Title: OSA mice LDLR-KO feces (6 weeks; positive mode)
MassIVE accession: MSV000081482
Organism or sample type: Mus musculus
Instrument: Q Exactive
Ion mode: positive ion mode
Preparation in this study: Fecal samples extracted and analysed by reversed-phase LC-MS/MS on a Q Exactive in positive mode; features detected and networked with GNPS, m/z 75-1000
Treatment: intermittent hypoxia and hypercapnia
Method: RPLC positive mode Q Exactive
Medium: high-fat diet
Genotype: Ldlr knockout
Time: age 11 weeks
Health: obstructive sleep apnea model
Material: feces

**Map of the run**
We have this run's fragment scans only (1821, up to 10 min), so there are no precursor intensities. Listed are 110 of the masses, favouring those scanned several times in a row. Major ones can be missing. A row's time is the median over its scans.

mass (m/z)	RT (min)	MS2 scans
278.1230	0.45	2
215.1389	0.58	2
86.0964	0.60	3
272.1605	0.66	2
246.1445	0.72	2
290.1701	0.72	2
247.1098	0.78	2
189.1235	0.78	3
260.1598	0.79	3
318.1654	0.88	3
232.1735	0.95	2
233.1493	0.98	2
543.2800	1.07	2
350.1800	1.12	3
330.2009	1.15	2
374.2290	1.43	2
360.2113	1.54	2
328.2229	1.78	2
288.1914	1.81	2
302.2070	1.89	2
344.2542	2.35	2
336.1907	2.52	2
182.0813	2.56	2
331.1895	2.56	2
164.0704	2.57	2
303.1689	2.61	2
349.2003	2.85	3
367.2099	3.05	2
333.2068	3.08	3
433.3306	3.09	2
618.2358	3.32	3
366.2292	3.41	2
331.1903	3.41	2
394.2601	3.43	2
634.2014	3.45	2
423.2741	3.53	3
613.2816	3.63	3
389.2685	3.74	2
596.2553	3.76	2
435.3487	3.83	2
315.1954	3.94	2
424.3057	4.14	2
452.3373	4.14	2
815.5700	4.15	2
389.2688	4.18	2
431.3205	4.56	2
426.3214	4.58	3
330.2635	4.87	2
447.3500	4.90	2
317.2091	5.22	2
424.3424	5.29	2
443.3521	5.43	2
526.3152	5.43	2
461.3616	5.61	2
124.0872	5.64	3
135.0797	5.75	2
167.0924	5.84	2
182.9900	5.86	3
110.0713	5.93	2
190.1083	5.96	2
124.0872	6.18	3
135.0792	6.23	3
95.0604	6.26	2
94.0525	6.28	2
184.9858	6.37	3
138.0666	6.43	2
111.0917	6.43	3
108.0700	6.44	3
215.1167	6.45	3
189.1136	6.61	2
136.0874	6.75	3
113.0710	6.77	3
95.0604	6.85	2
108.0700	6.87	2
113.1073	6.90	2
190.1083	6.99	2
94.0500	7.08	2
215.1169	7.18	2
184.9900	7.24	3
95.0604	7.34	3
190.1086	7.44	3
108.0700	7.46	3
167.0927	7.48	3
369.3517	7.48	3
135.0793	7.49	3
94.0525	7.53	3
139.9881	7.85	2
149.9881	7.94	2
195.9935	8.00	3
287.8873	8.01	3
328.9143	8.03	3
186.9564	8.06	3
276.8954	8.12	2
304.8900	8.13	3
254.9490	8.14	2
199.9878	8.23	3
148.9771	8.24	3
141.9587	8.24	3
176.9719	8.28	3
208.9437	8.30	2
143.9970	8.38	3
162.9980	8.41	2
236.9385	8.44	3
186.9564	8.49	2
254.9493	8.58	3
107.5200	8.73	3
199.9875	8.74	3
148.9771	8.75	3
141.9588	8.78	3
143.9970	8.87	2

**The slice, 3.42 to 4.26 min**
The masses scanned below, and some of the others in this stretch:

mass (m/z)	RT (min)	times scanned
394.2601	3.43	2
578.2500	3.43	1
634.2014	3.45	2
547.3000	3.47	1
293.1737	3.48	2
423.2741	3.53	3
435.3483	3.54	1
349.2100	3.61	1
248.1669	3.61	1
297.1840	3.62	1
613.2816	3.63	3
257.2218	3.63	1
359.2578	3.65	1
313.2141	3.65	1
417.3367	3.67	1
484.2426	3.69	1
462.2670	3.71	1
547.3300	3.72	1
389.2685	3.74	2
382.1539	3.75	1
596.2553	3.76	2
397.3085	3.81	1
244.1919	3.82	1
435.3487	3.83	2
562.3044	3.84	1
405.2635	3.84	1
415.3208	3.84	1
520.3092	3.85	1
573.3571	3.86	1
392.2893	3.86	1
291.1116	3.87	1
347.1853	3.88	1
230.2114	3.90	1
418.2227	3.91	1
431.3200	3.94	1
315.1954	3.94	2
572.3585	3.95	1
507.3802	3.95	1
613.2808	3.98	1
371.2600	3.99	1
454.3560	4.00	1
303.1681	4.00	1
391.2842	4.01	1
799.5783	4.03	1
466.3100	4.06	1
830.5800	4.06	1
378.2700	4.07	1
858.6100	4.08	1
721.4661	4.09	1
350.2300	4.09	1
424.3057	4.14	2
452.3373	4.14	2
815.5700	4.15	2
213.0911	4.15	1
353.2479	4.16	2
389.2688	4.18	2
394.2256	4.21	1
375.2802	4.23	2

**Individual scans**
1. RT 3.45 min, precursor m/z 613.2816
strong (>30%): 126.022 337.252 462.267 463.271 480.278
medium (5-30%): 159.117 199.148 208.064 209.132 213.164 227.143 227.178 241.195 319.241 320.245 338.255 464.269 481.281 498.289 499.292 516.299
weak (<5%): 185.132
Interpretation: [M+NH4]+ of C26H45NO10S2; a weak lead is 3-Sulfocholyltaurine, CC(CCC(=O)NCCS(=O)(=O)O)C1CCC2C3C(O)CC4CC(OS(=O)(=O)O)CCC4(C)C3CC(O)C12C or something close to it. Estimated probability 0.52. Class: Steroids and steroid derivatives.
Structure candidates for C26H45NO10S2 [M+NH4]+, most likely first: 3-Sulfocholyltaurine, CC(CCC(=O)NCCS(=O)(=O)O)C1CCC2C3C(O)CC4CC(OS(=O)(=O)O)CCC4(C)C3CC(O)C12C: 28% | CC(CCC(=O)NCCS(=O)(=O)O)C1CCC2C3C(OS(=O)(=O)O)CC4CC(O)CCC4(C)C3CC(O)C12C: 14% | CC(CCC(=O)NCCS(=O)(=O)O)C1CCC2C3C(O)CC4CC(O)CCC4(C)C3CC(OS(=O)(=O)O)C12C (in silico): 3% | not listed: 55%
Fragment ions: 126.022 C2H8NO3S+ | 159.117 C12H15+ | 185.132 C14H17+ | 199.148 C15H19+ | 208.064 C7H14NO4S+ | 213.164 C16H21+ | 227.143 C16H19O+ | 227.178 C17H23+ | 241.195 C18H25+ | 462.267 C22H40NO9+ | 480.278 C22H42NO10+ | 498.289 C23H48NO6S2+ | 516.299 C26H46NO7S+ (loss of H3NO3S)

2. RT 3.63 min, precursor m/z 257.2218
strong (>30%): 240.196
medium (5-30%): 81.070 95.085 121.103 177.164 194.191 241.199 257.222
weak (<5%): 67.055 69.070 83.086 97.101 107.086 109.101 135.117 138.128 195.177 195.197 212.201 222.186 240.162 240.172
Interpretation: Likely formula C14H28N2O2 ([M+H]+, ion C14H29N2O2+). Estimated probability 0.78. Class: Fatty Acyls.
Structure candidates, most likely first: tetradecanediamide, NC(=O)CCCCCCCCCCCCC(N)=O as [M+H]+: 44% | 13-cyanotridecanoic acid, N#CCCCCCCCCCCCCC(=O)O as [M+NH4]+: 7% | not listed: 49%
Fragment ions: 81.070 C6H9+ | 95.085 C7H11+ | 109.101 C8H13+ | 135.117 C10H15+ | 177.164 C13H21+ | 194.191 C13H24N+ (loss of CH5NO2) | 240.196 C14H26NO2+ (loss of NH3) | 257.222 C14H29N2O2+ precursor

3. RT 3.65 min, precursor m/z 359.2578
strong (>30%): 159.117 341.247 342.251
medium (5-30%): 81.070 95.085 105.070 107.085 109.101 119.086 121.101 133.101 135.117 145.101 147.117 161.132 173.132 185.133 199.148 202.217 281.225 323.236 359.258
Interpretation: The ion is C23H35O3+. Estimated probability 0.99.
Structure candidates, most likely first: CC12CCC(O)CC1=CCC1C2CCC2(C)C(C3COC(=O)C3)CCC12 as [M+H]+: 20% | Norhyocholic acid, CC(CC(=O)O)C1CCC2C3C(O)C(O)C4CC(O)CCC4(C)C3CCC12C as [M+H-2H2O]+: 7% | CC(CC(=O)O)C1CCC2C3CC(O)C4CC(=O)CCC4(C)C3CCC12C as [M+H-H2O]+: 4% | CC12CCC(O)CC1=CCC1C2CCC2(C)C(C3CCC(=O)O3)CCC12 as [M+H]+: 4% | not listed: 65%
Fragment ions: 81.070 C6H9+ | 95.085 C7H11+ | 105.070 C8H9+ | 107.085 C8H11+ | 109.101 C8H13+ | 119.086 C9H11+ | 121.101 C9H13+ | 133.101 C10H13+ | 135.117 C10H15+ | 145.101 C11H13+ | 147.117 C11H15+ | 159.117 C12H15+ | 161.132 C12H17+ | 173.132 C13H17+ | 185.133 C14H17+ | 199.148 C15H19+ | 281.225 C21H29+ (loss of C2H6O3) | 323.236 C23H31O+ (loss of 2 H2O) | 341.247 C23H33O2+ (loss of H2O) | 359.258 C23H35O3+ precursor

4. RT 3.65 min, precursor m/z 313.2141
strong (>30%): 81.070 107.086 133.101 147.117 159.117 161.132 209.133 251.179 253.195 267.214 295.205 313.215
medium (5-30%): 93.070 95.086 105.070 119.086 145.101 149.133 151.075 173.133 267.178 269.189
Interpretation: The ion is C21H29O2+. Estimated probability 0.99.
Fragment ions: 81.070 C6H9+ | 93.070 C7H9+ | 95.086 C7H11+ | 105.070 C8H9+ | 107.086 C8H11+ | 119.086 C9H11+ | 133.101 C10H13+ | 145.101 C11H13+ | 147.117 C11H15+ | 149.133 C11H17+ | 151.075 C9H11O2+ | 159.117 C12H15+ | 161.132 C12H17+ | 173.133 C13H17+ | 209.133 C16H17+ | 251.179 C19H23+ (loss of C2H6O2) | 253.195 C19H25+ (loss of C2H4O2) | 269.189 C19H25O+ (loss of C2H4O) | 295.205 C21H27O+ (loss of H2O) | 313.215 C21H29O2+ precursor

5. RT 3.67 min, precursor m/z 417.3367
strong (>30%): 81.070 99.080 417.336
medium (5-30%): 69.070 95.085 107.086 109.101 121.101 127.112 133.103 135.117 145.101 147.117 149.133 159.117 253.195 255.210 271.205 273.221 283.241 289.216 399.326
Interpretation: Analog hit: 24-oxocholesterol (LMST01010133) | CC(C)C(=O)CCC(C)C1CCC2C3CC=C4CC(O)CCC4(C)C3CCC12C | [M+H]+ | delta +15.9949 | +O. Likely C27H44O3, observed as [M+H]+. Treat the relationship as a lead only.
Fragment ions: 69.070 C5H9+ | 81.070 C6H9+ | 95.085 C7H11+ | 107.086 C8H11+ | 109.101 C8H13+ | 121.101 C9H13+ | 127.112 C8H15O+ | 135.117 C10H15+ | 145.101 C11H13+ | 147.117 C11H15+ | 149.133 C11H17+ | 159.117 C12H15+ | 255.210 C19H27+ | 271.205 C19H27O+ | 273.221 C19H29O+ | 283.241 C21H31+ | 289.216 C19H29O2+ | 399.326 C27H43O2+ (loss of H2O) | 417.336 C27H45O3+ precursor

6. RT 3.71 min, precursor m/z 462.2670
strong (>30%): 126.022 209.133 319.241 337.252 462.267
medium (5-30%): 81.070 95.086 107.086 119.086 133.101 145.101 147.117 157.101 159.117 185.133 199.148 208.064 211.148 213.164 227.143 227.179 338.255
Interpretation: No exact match. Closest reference: Taurodeoxycholic acid, CC(CCC(=O)NCCS(=O)(=O)O)C1CCC2C3CCC4CC(O)CCC4(C)C3CC(O)C12C ([M+H-2H2O]+ 464.2829), shifted by -2.0157 (-H2). That gives C26H40NO4S+. The scaffold is a hypothesis.
Fragment ions: 107.086 C8H11+ | 119.086 C9H11+ | 126.022 C2H8NO3S+ | 133.101 C10H13+ | 145.101 C11H13+ | 147.117 C11H15+ | 157.101 C12H13+ | 159.117 C12H15+ | 185.133 C14H17+ | 199.148 C15H19+ | 208.064 C7H14NO4S+ | 209.133 C16H17+ | 211.148 C16H19+ | 213.164 C16H21+ | 227.143 C16H19O+ | 227.179 C17H23+ | 319.241 C24H31+ | 337.252 C24H33O+ | 462.267 C26H40NO4S+ precursor

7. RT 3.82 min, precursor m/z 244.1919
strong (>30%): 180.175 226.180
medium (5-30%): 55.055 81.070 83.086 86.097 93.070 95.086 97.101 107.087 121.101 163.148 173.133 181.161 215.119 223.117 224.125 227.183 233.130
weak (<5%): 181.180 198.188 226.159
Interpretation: Likely formula C13H25NO3 ([M+H]+, ion C13H26NO3+). Estimated probability 0.94.
Structure candidates for C13H25NO3 [M+H]+, most likely first: 12-formamidododecanoic acid, O=CNCCCCCCCCCCCC(=O)O: 11% | not listed: 89%
Fragment ions: 55.055 C4H7+ | 81.070 C6H9+ | 83.086 C6H11+ | 86.097 C5H12N+ | 93.070 C7H9+ | 95.086 C7H11+ | 97.101 C7H13+ | 121.101 C9H13+ | 163.148 C12H19+ | 173.133 C13H17+ | 180.175 C12H22N+ (loss of CH2O2 + H2O) | 226.180 C13H24NO2+ (loss of H2O)

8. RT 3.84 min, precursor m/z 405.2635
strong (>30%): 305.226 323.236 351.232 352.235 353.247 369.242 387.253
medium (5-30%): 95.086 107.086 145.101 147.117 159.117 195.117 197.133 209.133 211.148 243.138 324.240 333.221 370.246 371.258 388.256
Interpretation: Formula C24H36O5, ion [M+H]+. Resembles 3a-7,12-diketo-cholanic-acid (CC(CCC(=O)O)C1CCC2C3C(=O)CC4CC(O)CCC4(C)C3CC(=O)C12C) but not peak for peak; possibly an isomer.
Fragment ions: 95.086 C7H11+ | 107.086 C8H11+ | 145.101 C11H13+ | 147.117 C11H15+ | 159.117 C12H15+ | 195.117 C15H15+ | 197.133 C15H17+ | 209.133 C16H17+ | 211.148 C16H19+ | 243.138 C16H19O2+ | 305.226 C23H29+ | 323.236 C23H31O+ | 333.221 C24H29O+ | 351.232 C24H31O2+ (loss of 3 H2O) | 369.242 C24H33O3+ (loss of 2 H2O) | 387.253 C24H35O4+ (loss of H2O)

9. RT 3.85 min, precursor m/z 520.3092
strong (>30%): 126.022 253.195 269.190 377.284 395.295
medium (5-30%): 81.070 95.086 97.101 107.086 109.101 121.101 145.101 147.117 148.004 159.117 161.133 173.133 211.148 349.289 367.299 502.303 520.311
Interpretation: The ion is best explained as C29H46NO5S+.
Fragment ions: 81.070 C6H9+ | 95.086 C7H11+ | 97.101 C7H13+ | 107.086 C8H11+ | 109.101 C8H13+ | 121.101 C9H13+ | 126.022 C2H8NO3S+ | 145.101 C11H13+ | 147.117 C11H15+ | 159.117 C12H15+ | 161.133 C12H17+ | 173.133 C13H17+ | 211.148 C16H19+ | 253.195 C19H25+ | 269.190 C19H25O+ | 349.289 C26H37+ | 367.299 C26H39O+ | 377.284 C27H37O+ | 395.295 C27H39O2+ | 520.311 C29H46NO5S+ precursor

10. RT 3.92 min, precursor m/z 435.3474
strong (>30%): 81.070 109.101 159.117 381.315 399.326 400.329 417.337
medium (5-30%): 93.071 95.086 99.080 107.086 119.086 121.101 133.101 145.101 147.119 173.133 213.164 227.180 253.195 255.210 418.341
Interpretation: The ion is C27H47O4+. Estimated probability 1.00.
Fragment ions: 81.070 C6H9+ | 93.071 C7H9+ | 95.086 C7H11+ | 99.080 C6H11O+ | 107.086 C8H11+ | 109.101 C8H13+ | 119.086 C9H11+ | 121.101 C9H13+ | 133.101 C10H13+ | 145.101 C11H13+ | 159.117 C12H15+ | 173.133 C13H17+ | 213.164 C16H21+ | 227.180 C17H23+ | 381.315 C27H41O+ (loss of 3 H2O) | 399.326 C27H43O2+ (loss of 2 H2O) | 417.337 C27H45O3+ (loss of H2O)

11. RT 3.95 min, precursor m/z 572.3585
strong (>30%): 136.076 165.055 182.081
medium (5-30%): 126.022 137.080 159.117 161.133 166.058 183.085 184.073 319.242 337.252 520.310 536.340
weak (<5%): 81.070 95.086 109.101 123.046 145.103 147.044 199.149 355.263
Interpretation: Likely formula C33H49NO7 ([M+H]+, ion C33H50NO7+). Estimated probability 0.98. Class: Steroids and steroid derivatives.
Fragment ions: 81.070 C6H9+ | 95.086 C7H11+ | 109.101 C8H13+ | 136.076 C8H10NO+ | 147.044 C9H7O2+ | 159.117 C12H15+ | 161.133 C12H17+ | 165.055 C9H9O3+ | 182.081 C9H12NO3+ | 199.149 C15H19+ | 319.242 C24H31+ | 337.252 C24H33O+ | 355.263 C24H35O2+ | 536.340 C33H46NO5+ (loss of 2 H2O)

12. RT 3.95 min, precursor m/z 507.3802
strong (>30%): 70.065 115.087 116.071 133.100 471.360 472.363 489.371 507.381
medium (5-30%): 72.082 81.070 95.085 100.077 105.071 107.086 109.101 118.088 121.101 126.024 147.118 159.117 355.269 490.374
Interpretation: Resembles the [M+H]+ spectrum of Lys-HDCA (CC(CCC(=O)NC(CCCCN)C(=O)O)C1CCC2C3CC(O)C4CC(O)CCC4(C)C3CCC12C, m/z 521.3949); the precursor differs by -CH2. Ion C29H51N2O5+, neutral C29H50N2O5. The formula is firmer than the structure.
Fragment ions: 70.065 C4H8N+ | 81.070 C6H9+ | 95.085 C7H11+ | 107.086 C8H11+ | 109.101 C8H13+ | 115.087 C5H11N2O+ | 116.071 C5H10NO2+ | 121.101 C9H13+ | 159.117 C12H15+ | 471.360 C29H47N2O3+ (loss of 2 H2O) | 489.371 C29H49N2O4+ (loss of H2O) | 507.381 C29H51N2O5+ precursor

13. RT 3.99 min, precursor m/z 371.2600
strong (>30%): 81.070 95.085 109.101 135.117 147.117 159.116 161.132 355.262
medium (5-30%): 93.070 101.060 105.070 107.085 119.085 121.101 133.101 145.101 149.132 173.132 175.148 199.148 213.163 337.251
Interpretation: The ion is C24H35O3+. Estimated probability 0.96.
Structure candidates for C24H38O5 [M+H-2H2O]+, most likely first: CC(CCC(=O)O)C1CCC2C3C(O)C(=O)C4CC(O)CCC4(C)C3CCC12C: 10% | not listed: 90%
Fragment ions: 81.070 C6H9+ | 93.070 C7H9+ | 95.085 C7H11+ | 101.060 C5H9O2+ | 105.070 C8H9+ | 107.085 C8H11+ | 109.101 C8H13+ | 119.085 C9H11+ | 121.101 C9H13+ | 133.101 C10H13+ | 135.117 C10H15+ | 145.101 C11H13+ | 147.117 C11H15+ | 149.132 C11H17+ | 159.116 C12H15+ | 161.132 C12H17+ | 173.132 C13H17+ | 175.148 C13H19+ | 199.148 C15H19+ | 213.163 C16H21+

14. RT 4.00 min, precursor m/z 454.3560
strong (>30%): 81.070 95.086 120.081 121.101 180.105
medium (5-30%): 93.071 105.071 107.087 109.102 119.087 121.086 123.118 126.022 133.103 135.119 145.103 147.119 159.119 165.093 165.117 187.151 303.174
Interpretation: Tentative composition C26H48NO5+. This scan alone may not settle the call.

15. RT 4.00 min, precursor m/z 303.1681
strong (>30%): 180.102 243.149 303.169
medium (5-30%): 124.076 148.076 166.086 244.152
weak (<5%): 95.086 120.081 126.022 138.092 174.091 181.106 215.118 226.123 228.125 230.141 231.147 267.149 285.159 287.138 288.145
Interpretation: [M+H]+ of C17H22N2O3; a weak lead is CCC1=C(C)C(=O)NC1=Cc1[nH]c(C)c(CCC(=O)O)c1C or something close to it. Estimated probability 0.52. Class: Tetrapyrroles and derivatives.
Structure candidates for C17H22N2O3 [M+H]+, most likely first: CCC1=C(C)C(=O)NC1=Cc1[nH]c(C)c(CCC(=O)O)c1C: 29% | CCC1=C(CC)C(=Cc2[nH]cc(CCC(=O)O)c2C)NC1=O: 5% | CCC1=C(C)C(=O)NC1=Cc1cc(C)c(CCCC(=O)O)[nH]1: 4% | not listed: 62%
Fragment ions: 124.076 C7H10NO+ | 148.076 C9H10NO+ | 166.086 C9H12NO2+ | 180.102 C10H14NO2+ | 243.149 C15H19N2O+ (loss of C2H4O2) | 285.159 C17H21N2O2+ (loss of H2O) | 303.169 C17H23N2O3+ precursor

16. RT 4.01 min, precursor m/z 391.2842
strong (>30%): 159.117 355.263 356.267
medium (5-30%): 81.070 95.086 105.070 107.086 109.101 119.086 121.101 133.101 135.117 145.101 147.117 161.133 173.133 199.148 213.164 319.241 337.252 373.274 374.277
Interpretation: [M+H-H2O]+ of C24H40O5; probably cholic acid, CC(CCC(=O)O)C1CCC2C3C(O)CC4CC(O)CCC4(C)C3CC(O)C12C or a near isomer. Estimated probability 0.74.
Structure candidates, most likely first: cholic acid, CC(CCC(=O)O)C1CCC2C3C(O)CC4CC(O)CCC4(C)C3CC(O)C12C as [M+H-H2O]+: 35% | CC(CCC(=O)O)C1CCC2C3CCC4CC(O)CCC4(C)C34OC4CC12C as [M+H]+: 4% | 3beta-Hydroxy-11-oxo-5beta-cholan-24-oic Acid, CC(CCC(=O)O)C1CCC2C3CCC4CC(O)CCC4(C)C3C(=O)CC12C as [M+H]+: 4% | CC(CCC(=O)O)C1CCC2C3C(O)CC4CC(O)CCC4(C)C3C(O)CC12C as [M+H-H2O]+: 4% | 3alpha,12alpha,15alpha-Trihydroxy-5beta-cholan-24-oic Acid, CC(CCC(=O)O)C1CC(O)C2C3CCC4CC(O)CCC4(C)C3CC(O)C12C as [M+H-H2O]+: 4% | not listed: 49%
Fragment ions: 81.070 C6H9+ | 95.086 C7H11+ | 105.070 C8H9+ | 107.086 C8H11+ | 109.101 C8H13+ | 119.086 C9H11+ | 121.101 C9H13+ | 133.101 C10H13+ | 135.117 C10H15+ | 145.101 C11H13+ | 147.117 C11H15+ | 159.117 C12H15+ | 161.133 C12H17+ | 173.133 C13H17+ | 199.148 C15H19+ | 213.164 C16H21+ | 319.241 C24H31+ | 337.252 C24H33O+ (loss of 3 H2O) | 355.263 C24H35O2+ (loss of 2 H2O) | 373.274 C24H37O3+ (loss of H2O)

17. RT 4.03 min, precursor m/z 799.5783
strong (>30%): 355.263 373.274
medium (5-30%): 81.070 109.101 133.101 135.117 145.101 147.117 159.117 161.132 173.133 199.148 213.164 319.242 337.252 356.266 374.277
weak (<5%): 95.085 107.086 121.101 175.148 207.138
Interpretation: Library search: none. No confident formula. By mass alone: 173.133 C13H17+, 161.132 C12H17+, 159.117 C12H15+, 147.117 C11H15+, 145.101 C11H13+, 135.117 C10H15+, 133.101 C10H13+, 109.101 C8H13+, 81.070 C6H9+.

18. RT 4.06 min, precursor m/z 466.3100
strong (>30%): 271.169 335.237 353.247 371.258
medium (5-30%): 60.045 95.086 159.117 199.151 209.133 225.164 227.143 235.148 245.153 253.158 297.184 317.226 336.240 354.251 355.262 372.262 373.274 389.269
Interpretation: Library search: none. No confident formula. By mass alone: 159.117 C12H15+, 95.086 C7H11+, 60.045 C2H6NO+.

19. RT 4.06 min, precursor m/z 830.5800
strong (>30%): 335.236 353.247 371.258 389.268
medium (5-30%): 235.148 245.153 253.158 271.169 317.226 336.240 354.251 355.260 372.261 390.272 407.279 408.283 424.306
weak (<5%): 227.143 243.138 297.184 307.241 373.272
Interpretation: [2M+NH4]+ of C24H38O5; probably 3-alpha-7-beta-12-keto, CC(CCC(=O)O)C1CCC2C3C(O)CC4CC(O)CCC4(C)C3CC(=O)C12C or a near isomer. Estimated probability 0.76. Class: Steroids and steroid derivatives. Another ion of the same compound would help confirm this.
Fragment ions: 227.143 C16H19O+ | 235.148 C18H19+ | 243.138 C16H19O2+ | 245.153 C16H21O2+ | 253.158 C18H21O+ | 271.169 C18H23O2+ | 297.184 C20H25O2+ | 307.241 C23H31+ | 317.226 C24H29+ | 335.236 C24H31O+ | 353.247 C24H33O2+ | 371.258 C24H35O3+ | 373.272 C24H37O3+ | 389.268 C24H37O4+ | 407.279 C24H39O5+ | 424.306 C24H42NO5+

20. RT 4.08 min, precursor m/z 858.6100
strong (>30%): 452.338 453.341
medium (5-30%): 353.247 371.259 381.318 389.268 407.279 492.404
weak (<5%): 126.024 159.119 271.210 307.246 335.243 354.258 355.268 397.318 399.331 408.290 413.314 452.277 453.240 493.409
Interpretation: Tentative composition C50H84NO10+. Another ion of the same compound would help confirm this. Estimated probability 0.63.
Fragment ions: 335.243 C17H35O6+ | 353.247 C24H33O2+ | 371.259 C24H35O3+ | 381.318 C27H41O+ | 389.268 C24H37O4+ | 407.279 C24H39O5+ | 452.338 C26H46NO5+ | 492.404 C30H54NO4+

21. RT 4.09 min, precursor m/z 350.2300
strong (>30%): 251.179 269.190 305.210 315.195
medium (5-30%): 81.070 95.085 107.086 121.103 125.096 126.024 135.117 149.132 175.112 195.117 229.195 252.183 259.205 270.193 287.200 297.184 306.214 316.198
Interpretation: [M+NH4]+ of C20H28O4; a weak lead is CC(C)(O)c1ccc2c(c1)C(O)CC1C(C)(C(=O)O)CCCC21C or something close to it. Estimated probability 0.63.
Structure candidates for C20H28O4 [M+NH4]+, most likely first: CC(C)(O)c1ccc2c(c1)C(O)CC1C(C)(C(=O)O)CCCC21C: 27% | CC(CO)c1ccc2c(c1)C(O)CC1C(C)(C(=O)O)CCCC21C: 12% | 1beta,7beta-Dihydroxydehydroabietic acid, CC(C)c1ccc2c(c1)C(O)CC1C(C)(C(=O)O)CCC(O)C21C: 5% | CC(C)(O)c1ccc2c(c1)CCC1C(C)(C(=O)O)CCC(O)C21C: 3% | CC(O)(CO)c1ccc2c(c1)CCC1C(C)(C(=O)O)CCCC21C: 3% | not listed: 50%
Fragment ions: 81.070 C6H9+ | 95.085 C7H11+ | 107.086 C8H11+ | 125.096 C8H13O+ | 135.117 C10H15+ | 149.132 C11H17+ | 175.112 C12H15O+ | 229.195 C17H25+ | 251.179 C19H23+ | 259.205 C18H27O+ (loss of C2H5NO3) | 269.190 C19H25O+ | 287.200 C19H27O2+ (loss of CH5NO2) | 297.184 C20H25O2+ (loss of 2 H2O + NH3) | 305.210 C19H29O3+ (loss of CH3NO) | 315.195 C20H27O3+ (loss of H2O + NH3)

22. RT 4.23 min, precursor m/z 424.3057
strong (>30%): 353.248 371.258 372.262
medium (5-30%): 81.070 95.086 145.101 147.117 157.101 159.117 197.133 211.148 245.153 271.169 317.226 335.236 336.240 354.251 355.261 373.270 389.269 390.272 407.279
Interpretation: Elutes with scan 19, and the two masses fit one molecule, C24H38O5, as [2M+NH4]+ there and [M+NH4]+ here. Without that clue: [M+NH4]+ of C24H38O5; probably 3-Dehydrocholic acid, CC(CCC(=O)O)C1CCC2C3C(O)CC4CC(=O)CCC4(C)C3CC(O)C12C or a near isomer. Estimated probability 0.86. Class: Steroids and steroid derivatives.
Structure candidates for C24H38O5 [M+NH4]+, most likely first: 3-Dehydrocholic acid, CC(CCC(=O)O)C1CCC2C3C(O)CC4CC(=O)CCC4(C)C3CC(O)C12C: 38% | not listed: 62%
Fragment ions: 81.070 C6H9+ | 95.086 C7H11+ | 145.101 C11H13+ | 147.117 C11H15+ | 157.101 C12H13+ | 159.117 C12H15+ | 197.133 C15H17+ | 211.148 C16H19+ | 335.236 C24H31O+ | 353.248 C24H33O2+ | 371.258 C24H35O3+ (loss of 2 H2O + NH3) | 389.269 C24H37O4+ (loss of H2O + NH3) | 407.279 C24H39O5+ (loss of NH3)

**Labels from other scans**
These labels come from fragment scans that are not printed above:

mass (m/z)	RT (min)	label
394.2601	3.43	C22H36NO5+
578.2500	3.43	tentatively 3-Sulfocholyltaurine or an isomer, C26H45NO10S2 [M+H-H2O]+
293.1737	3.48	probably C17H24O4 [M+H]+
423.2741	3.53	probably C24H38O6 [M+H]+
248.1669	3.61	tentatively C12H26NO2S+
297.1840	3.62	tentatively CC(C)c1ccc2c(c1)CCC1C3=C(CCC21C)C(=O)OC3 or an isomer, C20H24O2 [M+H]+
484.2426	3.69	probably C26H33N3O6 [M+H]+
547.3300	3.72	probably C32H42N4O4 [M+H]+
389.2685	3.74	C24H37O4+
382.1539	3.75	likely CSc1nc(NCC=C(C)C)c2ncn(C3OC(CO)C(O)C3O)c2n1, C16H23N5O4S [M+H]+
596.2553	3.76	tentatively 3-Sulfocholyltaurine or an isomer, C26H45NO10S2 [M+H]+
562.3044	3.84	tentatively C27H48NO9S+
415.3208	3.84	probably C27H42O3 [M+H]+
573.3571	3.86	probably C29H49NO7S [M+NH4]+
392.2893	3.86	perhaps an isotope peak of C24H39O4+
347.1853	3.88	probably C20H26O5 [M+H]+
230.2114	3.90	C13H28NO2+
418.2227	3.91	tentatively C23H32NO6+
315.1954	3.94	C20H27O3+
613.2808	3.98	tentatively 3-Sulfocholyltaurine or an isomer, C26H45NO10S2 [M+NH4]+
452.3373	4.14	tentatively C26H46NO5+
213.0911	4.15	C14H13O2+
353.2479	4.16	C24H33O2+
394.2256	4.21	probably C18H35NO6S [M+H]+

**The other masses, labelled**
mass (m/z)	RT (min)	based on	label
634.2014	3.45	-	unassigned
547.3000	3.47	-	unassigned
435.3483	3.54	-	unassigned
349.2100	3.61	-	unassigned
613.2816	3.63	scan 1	tentatively 3-Sulfocholyltaurine or an isomer, C26H45NO10S2 [M+NH4]+
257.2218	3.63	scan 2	probably C14H28N2O2 [M+H]+
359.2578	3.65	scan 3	C23H35O3+
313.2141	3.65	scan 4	C21H29O2+
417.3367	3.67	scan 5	probably C27H44O3 [M+H]+
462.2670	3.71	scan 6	C26H40NO4S+
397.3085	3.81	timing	probably [M+H-H2O]+ of the molecule that gives 415.3208 (C27H42O3)
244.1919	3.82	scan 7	probably C13H25NO3 [M+H]+
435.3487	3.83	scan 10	C27H47O4+
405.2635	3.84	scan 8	tentatively 3a-7,12-diketo-cholanic-acid or an isomer, C24H36O5 [M+H]+
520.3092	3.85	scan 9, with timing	probably [M+H-2H2O]+ of the molecule that gives 573.3571 (C29H49NO7S)
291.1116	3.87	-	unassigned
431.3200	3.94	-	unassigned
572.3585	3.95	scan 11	probably C33H49NO7 [M+H]+
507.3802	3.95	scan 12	probably C29H50N2O5 [M+H]+
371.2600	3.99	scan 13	C24H35O3+
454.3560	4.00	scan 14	tentatively C26H48NO5+
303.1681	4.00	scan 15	tentatively CCC1=C(C)C(=O)NC1=Cc1[nH]c(C)c(CCC(=O)O)c1C or an isomer, C17H22N2O3 [M+H]+
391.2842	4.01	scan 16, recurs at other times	likely cholic acid or an isomer, C24H40O5 [M+H-H2O]+ (perhaps background, or a peak's tail)
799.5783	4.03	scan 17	unassigned
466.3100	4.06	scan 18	unassigned
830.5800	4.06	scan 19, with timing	likely 3-alpha-7-beta-12-keto or an isomer, C24H38O5 [2M+NH4]+, though it may just be [2M+NH4]+ of the molecule that gives 424.3057 (likely 3-Dehydrocholic acid or an isomer)
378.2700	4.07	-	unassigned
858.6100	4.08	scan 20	tentatively C50H84NO10+
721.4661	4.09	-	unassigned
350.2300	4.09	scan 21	tentatively CC(C)(O)c1ccc2c(c1)C(O)CC1C(C)(C(=O)O)CCCC21C or an isomer, C20H28O4 [M+NH4]+
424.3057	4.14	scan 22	likely 3-Dehydrocholic acid or an isomer, C24H38O5 [M+NH4]+
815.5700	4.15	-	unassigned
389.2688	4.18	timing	probably [M+H-H2O]+ of the molecule that gives 424.3057 (likely 3-Dehydrocholic acid or an isomer)
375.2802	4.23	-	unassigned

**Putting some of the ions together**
- At 3.84 min, 2 masses probably come from one molecule, C27H42O3: 415.3208 [M+H]+ and 397.3085 [M+H-H2O]+.
- At 3.86 min, 2 masses probably come from one molecule, C29H49NO7S: 573.3571 [M+NH4]+ and 520.3092 [M+H-2H2O]+.
- At 4.14 min, 2 masses probably come from one molecule, likely 3-Dehydrocholic acid or an isomer (C24H38O5): 424.3057 [M+NH4]+ and 389.2688 [M+H-H2O]+.